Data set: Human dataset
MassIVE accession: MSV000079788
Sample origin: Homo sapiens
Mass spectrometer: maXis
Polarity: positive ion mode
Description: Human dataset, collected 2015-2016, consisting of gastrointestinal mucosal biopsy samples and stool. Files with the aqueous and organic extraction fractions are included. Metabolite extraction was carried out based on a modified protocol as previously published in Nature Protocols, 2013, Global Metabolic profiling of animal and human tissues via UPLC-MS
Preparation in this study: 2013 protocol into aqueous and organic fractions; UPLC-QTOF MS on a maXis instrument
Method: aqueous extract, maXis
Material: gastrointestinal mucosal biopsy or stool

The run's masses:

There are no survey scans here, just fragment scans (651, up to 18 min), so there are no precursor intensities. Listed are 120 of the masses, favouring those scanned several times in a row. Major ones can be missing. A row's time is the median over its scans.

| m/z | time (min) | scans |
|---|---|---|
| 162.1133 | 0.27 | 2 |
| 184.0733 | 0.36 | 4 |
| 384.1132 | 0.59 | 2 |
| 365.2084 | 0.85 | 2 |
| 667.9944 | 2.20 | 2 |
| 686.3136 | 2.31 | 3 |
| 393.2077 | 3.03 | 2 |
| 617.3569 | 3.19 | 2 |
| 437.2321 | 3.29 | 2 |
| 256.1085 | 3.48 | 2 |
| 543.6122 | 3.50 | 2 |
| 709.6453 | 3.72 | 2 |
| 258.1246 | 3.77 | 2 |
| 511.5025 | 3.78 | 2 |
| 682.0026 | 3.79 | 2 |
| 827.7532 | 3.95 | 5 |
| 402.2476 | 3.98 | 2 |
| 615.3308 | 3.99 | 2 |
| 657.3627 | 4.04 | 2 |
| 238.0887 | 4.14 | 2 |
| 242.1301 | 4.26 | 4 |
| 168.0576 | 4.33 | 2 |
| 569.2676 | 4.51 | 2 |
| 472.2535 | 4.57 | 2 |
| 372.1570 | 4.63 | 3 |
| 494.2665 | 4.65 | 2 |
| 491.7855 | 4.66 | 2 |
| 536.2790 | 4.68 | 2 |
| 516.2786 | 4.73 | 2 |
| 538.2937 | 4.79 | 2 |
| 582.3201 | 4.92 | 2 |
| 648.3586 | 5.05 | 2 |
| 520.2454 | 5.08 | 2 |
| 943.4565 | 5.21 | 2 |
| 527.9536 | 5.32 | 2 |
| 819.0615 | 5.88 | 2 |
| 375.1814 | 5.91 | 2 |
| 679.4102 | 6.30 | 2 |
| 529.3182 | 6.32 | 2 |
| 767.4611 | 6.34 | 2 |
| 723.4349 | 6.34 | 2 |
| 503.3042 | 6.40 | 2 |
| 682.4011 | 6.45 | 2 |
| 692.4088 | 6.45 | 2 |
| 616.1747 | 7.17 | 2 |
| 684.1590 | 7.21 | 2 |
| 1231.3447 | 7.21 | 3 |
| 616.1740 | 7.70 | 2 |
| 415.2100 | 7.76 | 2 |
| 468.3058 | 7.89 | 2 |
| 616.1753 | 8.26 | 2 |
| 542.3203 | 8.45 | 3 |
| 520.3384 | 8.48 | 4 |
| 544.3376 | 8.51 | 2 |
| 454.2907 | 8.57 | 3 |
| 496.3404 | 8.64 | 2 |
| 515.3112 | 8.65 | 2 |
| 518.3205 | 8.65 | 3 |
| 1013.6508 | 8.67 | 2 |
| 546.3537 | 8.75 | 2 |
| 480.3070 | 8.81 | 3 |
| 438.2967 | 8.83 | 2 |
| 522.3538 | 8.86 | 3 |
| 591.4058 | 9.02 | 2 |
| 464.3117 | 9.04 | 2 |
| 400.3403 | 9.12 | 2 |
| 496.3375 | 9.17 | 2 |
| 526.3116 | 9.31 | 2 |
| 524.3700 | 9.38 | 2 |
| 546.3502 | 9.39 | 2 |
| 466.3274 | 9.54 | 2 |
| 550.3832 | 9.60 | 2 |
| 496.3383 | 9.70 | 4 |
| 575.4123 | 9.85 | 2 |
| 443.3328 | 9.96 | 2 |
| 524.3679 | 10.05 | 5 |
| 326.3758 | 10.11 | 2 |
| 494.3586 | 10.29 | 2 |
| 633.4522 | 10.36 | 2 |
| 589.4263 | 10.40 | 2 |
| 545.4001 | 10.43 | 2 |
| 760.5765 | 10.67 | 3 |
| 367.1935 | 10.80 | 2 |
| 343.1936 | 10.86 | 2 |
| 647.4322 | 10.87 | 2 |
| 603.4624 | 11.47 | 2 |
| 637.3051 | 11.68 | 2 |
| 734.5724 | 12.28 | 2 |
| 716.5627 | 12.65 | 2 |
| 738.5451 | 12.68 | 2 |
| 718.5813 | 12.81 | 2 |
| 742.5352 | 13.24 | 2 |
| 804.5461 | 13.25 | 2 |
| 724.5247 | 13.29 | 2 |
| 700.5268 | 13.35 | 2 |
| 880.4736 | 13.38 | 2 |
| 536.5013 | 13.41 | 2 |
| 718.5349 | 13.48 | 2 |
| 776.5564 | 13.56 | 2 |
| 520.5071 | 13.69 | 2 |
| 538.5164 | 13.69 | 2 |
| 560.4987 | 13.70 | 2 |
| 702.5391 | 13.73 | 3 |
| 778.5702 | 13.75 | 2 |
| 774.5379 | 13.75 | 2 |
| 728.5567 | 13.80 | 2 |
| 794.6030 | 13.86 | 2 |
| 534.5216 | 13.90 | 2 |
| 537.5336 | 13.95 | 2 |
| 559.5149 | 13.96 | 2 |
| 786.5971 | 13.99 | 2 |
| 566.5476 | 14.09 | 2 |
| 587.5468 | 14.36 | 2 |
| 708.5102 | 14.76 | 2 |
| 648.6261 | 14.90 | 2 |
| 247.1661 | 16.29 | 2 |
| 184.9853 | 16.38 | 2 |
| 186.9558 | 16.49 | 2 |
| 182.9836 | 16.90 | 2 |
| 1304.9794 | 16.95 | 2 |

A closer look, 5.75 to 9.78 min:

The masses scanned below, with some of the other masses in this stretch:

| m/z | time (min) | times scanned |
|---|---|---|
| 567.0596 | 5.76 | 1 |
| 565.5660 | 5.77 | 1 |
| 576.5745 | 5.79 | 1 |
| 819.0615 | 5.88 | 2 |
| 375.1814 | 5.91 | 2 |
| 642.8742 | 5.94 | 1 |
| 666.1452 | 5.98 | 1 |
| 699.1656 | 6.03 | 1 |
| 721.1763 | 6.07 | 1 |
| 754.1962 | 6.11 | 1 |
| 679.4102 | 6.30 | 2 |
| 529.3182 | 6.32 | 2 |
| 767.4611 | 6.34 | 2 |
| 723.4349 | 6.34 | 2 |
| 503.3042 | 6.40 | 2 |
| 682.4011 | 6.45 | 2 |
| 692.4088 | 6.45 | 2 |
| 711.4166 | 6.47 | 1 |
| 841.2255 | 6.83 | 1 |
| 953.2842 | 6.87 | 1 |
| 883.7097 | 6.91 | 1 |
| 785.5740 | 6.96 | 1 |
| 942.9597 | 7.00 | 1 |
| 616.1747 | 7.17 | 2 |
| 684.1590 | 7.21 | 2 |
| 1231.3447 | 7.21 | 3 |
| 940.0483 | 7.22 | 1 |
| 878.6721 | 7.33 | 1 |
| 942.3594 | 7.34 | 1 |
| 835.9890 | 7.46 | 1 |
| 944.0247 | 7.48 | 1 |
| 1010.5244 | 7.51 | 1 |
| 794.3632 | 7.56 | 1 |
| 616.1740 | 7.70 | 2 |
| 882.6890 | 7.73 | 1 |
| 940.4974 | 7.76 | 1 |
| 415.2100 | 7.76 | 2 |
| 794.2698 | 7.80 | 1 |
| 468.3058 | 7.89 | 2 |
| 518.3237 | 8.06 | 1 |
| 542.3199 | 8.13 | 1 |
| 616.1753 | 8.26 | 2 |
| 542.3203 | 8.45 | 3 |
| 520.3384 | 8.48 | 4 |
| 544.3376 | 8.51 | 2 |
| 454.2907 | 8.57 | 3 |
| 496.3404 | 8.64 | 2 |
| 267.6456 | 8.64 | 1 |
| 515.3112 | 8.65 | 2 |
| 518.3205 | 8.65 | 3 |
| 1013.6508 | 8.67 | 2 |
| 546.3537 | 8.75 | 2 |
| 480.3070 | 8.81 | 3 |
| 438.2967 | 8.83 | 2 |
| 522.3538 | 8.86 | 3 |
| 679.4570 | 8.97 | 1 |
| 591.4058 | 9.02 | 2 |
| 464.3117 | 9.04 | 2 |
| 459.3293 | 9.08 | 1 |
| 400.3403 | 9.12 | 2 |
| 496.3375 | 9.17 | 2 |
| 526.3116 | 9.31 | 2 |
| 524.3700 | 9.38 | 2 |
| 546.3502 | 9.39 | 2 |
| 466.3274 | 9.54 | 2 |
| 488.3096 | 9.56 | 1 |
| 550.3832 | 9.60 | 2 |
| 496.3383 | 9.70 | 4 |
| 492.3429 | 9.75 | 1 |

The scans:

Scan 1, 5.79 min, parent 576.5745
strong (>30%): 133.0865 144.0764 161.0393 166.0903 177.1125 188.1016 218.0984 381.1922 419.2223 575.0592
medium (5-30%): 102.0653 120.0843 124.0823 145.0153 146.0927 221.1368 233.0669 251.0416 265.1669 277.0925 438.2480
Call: By mass alone: 144.0764 C5H10N3O2+, 102.0653 C3H8N3O+.

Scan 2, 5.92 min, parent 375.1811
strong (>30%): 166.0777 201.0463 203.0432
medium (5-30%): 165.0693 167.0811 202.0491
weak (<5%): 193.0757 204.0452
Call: Putatively Hydroxyzine (C21H27ClN2O2, [M+H]+): c1(C(c2ccc(Cl)cc2)N2CCN(CCOCCO)CC2)ccccc1

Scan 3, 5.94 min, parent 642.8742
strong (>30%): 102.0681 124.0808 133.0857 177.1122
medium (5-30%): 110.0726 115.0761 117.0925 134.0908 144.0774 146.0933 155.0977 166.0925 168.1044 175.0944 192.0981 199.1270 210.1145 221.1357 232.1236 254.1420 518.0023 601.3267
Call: By mass alone: 117.0925 C6H13O2+.

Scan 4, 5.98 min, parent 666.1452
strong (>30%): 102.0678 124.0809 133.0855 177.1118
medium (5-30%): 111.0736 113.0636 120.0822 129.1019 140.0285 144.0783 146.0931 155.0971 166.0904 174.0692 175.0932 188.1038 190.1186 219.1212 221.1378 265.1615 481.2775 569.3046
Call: By mass alone: 120.0822 C8H10N+.

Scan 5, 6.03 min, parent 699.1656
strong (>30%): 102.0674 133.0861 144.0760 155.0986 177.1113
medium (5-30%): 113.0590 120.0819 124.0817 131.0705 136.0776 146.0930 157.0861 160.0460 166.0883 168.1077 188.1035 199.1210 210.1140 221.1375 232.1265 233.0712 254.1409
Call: By mass alone: 144.0760 C5H10N3O2+, 120.0819 C8H10N+.

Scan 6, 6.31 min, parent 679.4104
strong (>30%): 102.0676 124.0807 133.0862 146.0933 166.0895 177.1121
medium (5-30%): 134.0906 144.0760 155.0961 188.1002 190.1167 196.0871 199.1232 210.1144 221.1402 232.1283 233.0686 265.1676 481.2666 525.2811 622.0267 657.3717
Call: Tentative composition C30H63O16+. A better scan would help confirm this.

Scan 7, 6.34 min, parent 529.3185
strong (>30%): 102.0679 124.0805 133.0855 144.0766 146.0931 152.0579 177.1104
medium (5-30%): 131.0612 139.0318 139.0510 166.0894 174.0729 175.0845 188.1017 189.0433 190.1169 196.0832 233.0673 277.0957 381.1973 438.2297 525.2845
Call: Tentative composition C24H49O12+. This ion alone may not settle the call. Much of the strong signal is not assigned to this ion.

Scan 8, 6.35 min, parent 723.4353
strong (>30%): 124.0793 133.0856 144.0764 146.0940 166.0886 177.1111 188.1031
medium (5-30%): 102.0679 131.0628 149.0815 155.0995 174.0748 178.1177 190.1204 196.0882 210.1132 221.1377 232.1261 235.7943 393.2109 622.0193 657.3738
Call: [M+H]+ of C32H66O17; probably HO-PEG16-OH, OCCOCCOCCOCCOCCOCCOCCOCCOCCOCCOCCOCCOCCOCCOCCOCCO or a near isomer.

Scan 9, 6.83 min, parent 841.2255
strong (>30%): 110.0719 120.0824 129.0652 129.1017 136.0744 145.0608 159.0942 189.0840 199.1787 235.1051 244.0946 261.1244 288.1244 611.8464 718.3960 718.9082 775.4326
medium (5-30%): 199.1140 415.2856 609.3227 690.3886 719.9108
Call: By mass alone: 120.0824 C8H10N+.

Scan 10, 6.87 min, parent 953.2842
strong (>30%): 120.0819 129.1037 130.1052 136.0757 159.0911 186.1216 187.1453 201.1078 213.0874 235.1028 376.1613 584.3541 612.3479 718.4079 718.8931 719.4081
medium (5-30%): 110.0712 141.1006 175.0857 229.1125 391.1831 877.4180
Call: By mass alone: 129.1037 C6H13N2O+, 120.0819 C8H10N+.

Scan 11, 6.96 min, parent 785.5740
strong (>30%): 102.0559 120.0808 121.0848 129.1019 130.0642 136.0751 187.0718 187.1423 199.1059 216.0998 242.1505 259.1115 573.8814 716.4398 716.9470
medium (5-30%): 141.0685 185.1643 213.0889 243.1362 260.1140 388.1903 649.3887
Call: By mass alone: 102.0559 C4H8NO2+.

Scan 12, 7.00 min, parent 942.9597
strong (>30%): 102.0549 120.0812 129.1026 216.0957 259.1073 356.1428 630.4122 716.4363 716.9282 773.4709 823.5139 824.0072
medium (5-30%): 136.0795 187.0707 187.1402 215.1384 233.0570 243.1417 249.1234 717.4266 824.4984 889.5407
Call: By mass alone: 120.0812 C8H10N+, 102.0549 C4H8NO2+.

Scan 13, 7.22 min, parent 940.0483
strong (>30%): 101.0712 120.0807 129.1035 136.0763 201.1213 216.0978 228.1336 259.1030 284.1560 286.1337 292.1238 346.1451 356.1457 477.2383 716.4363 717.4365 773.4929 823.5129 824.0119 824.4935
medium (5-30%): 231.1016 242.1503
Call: By mass alone: 129.1035 C6H13N2O+, 101.0712 C4H9N2O+.

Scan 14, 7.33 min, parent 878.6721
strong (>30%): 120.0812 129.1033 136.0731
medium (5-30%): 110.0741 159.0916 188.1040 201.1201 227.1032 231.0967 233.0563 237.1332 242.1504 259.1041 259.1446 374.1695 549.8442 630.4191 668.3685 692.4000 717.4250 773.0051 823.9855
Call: By mass alone: 120.0812 C8H10N+.

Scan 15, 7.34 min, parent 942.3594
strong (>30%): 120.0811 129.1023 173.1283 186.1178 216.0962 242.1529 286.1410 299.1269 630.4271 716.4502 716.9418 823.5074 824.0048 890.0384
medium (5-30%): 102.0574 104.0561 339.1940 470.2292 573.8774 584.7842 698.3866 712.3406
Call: By mass alone: 120.0811 C8H10N+.

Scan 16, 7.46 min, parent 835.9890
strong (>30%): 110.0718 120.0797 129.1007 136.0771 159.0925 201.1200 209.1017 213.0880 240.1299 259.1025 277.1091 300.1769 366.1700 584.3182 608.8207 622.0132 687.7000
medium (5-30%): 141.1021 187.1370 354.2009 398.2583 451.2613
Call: By mass alone: 136.0771 C8H10NO+.

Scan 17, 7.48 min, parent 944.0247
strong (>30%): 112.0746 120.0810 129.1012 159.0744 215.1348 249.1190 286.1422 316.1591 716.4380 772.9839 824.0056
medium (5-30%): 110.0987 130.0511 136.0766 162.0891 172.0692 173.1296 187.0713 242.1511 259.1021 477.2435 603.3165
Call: By mass alone: 120.0810 C8H10N+.

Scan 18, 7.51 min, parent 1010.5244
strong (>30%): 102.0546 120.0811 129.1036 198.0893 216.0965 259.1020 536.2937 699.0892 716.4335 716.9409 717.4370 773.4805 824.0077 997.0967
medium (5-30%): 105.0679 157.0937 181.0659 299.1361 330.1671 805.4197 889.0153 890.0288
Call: By mass alone: 129.1036 C6H13N2O+, 120.0811 C8H10N+, 102.0546 C4H8NO2+.

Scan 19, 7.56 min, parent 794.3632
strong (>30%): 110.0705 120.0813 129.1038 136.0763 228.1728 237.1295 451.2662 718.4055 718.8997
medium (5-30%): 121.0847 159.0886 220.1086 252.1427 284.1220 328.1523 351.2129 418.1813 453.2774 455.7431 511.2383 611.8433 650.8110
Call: By mass alone: 129.1038 C6H13N2O+, 120.0813 C8H10N+.

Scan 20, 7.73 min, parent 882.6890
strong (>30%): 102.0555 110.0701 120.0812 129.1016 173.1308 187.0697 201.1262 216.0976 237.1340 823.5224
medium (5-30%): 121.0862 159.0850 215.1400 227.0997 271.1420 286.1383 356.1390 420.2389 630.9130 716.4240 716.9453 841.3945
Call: By mass alone: 120.0812 C8H10N+, 102.0555 C4H8NO2+.

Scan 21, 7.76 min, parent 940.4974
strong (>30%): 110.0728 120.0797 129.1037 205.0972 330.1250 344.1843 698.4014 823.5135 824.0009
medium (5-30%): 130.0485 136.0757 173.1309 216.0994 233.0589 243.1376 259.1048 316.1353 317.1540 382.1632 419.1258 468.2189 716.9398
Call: By mass alone: 129.1037 C6H13N2O+.

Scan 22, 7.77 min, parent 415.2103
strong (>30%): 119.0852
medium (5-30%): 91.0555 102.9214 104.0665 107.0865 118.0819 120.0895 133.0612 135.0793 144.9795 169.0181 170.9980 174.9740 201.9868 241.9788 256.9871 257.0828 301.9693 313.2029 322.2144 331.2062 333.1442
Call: Tentative composition C24H31O6+. Confidence 0.84.
Peak formulas, by exact mass: 257.0828 = C15H13O4+; 119.0852 = C9H11+; 107.0865 = C8H11+; 91.0555 = C7H7+

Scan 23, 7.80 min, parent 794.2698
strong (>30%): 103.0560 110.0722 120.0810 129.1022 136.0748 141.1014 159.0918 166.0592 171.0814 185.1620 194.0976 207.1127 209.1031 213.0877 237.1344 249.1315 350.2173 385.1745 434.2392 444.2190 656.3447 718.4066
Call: By mass alone: 120.0810 C8H10N+.

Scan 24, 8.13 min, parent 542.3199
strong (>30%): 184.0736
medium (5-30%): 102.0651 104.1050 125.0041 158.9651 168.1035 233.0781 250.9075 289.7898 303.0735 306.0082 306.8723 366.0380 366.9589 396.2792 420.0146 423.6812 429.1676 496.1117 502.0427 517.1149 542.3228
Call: A weak lead: LPC 20:5, C28H48NO7P, [M+H]+.

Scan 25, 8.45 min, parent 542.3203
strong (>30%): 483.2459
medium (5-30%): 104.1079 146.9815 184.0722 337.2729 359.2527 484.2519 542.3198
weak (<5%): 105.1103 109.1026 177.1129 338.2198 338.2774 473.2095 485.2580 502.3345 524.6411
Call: Ion C26H50NNaO7P+, likely [M+Na]+ of C26H50NO7P; structure open. Confidence 0.96.
Peak formulas, by exact mass: 542.3198 = precursor; 502.3345 = C26H49NO6P+ (HNaO lost); 483.2459 = C23H41NaO7P+ (C3H9N lost); 146.9815 = C2H5NaO4P+; 109.1026 = C8H13+; 104.1079 = C5H14NO+

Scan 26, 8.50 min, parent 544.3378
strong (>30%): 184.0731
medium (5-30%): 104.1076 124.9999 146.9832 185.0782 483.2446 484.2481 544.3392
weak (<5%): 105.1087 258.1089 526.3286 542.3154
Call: Probably LPC 20:4, C28H50NO7P, as [M+H]+. Confidence 0.86.
Peak formulas, by exact mass: 544.3392 = precursor; 258.1089 = C8H21NO6P+; 184.0731 = C5H15NO4P+; 124.9999 = C2H6O4P+; 104.1076 = C5H14NO+

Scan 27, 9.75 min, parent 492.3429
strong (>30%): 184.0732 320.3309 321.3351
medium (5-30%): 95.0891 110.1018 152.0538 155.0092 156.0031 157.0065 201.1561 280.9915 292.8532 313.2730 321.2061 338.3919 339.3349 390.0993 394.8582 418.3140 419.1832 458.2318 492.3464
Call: Tentative composition C25H51NO6P+. A better scan would help confirm this.

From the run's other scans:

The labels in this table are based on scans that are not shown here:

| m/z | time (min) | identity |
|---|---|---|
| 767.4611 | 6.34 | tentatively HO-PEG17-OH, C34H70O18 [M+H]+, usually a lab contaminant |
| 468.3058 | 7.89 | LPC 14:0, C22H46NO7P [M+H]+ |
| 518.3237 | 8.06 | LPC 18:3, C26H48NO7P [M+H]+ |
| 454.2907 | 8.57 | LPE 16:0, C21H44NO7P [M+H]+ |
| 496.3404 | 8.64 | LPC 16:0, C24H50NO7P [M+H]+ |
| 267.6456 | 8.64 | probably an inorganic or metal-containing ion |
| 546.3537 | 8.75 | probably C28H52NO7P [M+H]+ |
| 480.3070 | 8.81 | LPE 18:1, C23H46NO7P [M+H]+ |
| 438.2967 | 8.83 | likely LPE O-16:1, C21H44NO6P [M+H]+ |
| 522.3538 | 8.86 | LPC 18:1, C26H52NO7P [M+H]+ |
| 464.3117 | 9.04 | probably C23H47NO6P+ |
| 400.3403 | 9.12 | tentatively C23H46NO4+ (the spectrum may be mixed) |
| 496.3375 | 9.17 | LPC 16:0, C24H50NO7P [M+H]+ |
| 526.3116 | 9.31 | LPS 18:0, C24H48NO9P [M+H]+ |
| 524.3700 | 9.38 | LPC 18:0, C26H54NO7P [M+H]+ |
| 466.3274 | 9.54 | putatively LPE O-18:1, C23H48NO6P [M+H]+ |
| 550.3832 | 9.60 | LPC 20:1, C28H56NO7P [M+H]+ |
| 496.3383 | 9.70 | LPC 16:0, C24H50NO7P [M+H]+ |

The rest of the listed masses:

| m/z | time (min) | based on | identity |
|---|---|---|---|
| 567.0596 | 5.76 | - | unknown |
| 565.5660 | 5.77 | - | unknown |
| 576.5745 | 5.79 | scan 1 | unknown |
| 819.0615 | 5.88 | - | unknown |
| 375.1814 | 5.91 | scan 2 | putatively Hydroxyzine, C21H27ClN2O2 [M+H]+ |
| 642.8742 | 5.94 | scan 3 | unknown |
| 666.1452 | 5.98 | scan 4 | unknown |
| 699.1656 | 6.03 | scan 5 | unknown |
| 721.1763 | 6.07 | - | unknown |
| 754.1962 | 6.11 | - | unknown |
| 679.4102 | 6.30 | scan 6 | tentatively C30H63O16+ |
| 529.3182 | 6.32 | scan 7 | tentatively C24H49O12+ (the spectrum may be mixed) |
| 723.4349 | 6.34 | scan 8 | likely HO-PEG16-OH or an isomer, C32H66O17 [M+H]+, usually a lab contaminant |
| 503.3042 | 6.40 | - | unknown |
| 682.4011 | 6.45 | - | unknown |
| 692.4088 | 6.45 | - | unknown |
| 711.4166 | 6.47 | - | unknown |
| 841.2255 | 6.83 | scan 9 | unknown |
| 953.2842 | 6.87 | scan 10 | unknown |
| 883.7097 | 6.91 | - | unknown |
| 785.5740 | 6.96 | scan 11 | unknown |
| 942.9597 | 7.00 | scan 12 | unknown |
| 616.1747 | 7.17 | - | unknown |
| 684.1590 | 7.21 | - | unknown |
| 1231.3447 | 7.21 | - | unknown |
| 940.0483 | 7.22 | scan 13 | unknown |
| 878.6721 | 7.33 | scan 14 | unknown |
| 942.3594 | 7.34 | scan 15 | unknown |
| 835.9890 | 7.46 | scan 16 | unknown |
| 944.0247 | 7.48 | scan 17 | unknown |
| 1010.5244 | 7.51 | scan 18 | unknown |
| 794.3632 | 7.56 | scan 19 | unknown |
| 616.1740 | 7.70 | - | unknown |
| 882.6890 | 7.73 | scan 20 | unknown |
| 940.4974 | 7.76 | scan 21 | unknown |
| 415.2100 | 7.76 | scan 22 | tentatively C24H31O6+ |
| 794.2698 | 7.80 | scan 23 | unknown |
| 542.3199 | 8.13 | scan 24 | tentatively LPC 20:5, C28H48NO7P [M+H]+ |
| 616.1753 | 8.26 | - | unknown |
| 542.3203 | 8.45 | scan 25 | probably C26H50NO7P [M+Na]+ |
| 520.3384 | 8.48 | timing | probably [M+H]+ of the molecule that gives 542.3203 (C26H50NO7P) |
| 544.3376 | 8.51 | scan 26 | likely LPC 20:4, C28H50NO7P [M+H]+ |
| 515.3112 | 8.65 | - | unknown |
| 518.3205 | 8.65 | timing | probably [M+Na]+ of the molecule that gives 496.3404 (LPC 16:0) |
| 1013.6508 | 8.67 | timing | probably [2M+Na]+ of the molecule that gives 496.3404 (LPC 16:0) |
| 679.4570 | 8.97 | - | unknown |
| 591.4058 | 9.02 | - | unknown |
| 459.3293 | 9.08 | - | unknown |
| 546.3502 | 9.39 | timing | probably [M+Na]+ of the molecule that gives 524.3700 (LPC 18:0) |
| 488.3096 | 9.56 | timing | probably [M+Na]+ of the molecule that gives 466.3274 (putatively LPE O-18:1) |
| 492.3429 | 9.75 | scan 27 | tentatively C25H51NO6P+ |

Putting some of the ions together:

- At 8.45 min, 2 masses probably come from one molecule, C26H50NO7P: 542.3203 [M+Na]+ and 520.3384 [M+H]+.
- At 8.64 min, 3 masses probably come from one molecule, LPC 16:0 (C24H50NO7P): 496.3404 [M+H]+, 518.3205 [M+Na]+ and 1013.6508 [2M+Na]+.
- At 9.38 min, 2 masses probably come from one molecule, LPC 18:0 (C26H54NO7P): 524.3700 [M+H]+ and 546.3502 [M+Na]+.
- At 9.54 min, 2 masses probably come from one molecule, putatively LPE O-18:1 (C23H48NO6P): 466.3274 [M+H]+ and 488.3096 [M+Na]+.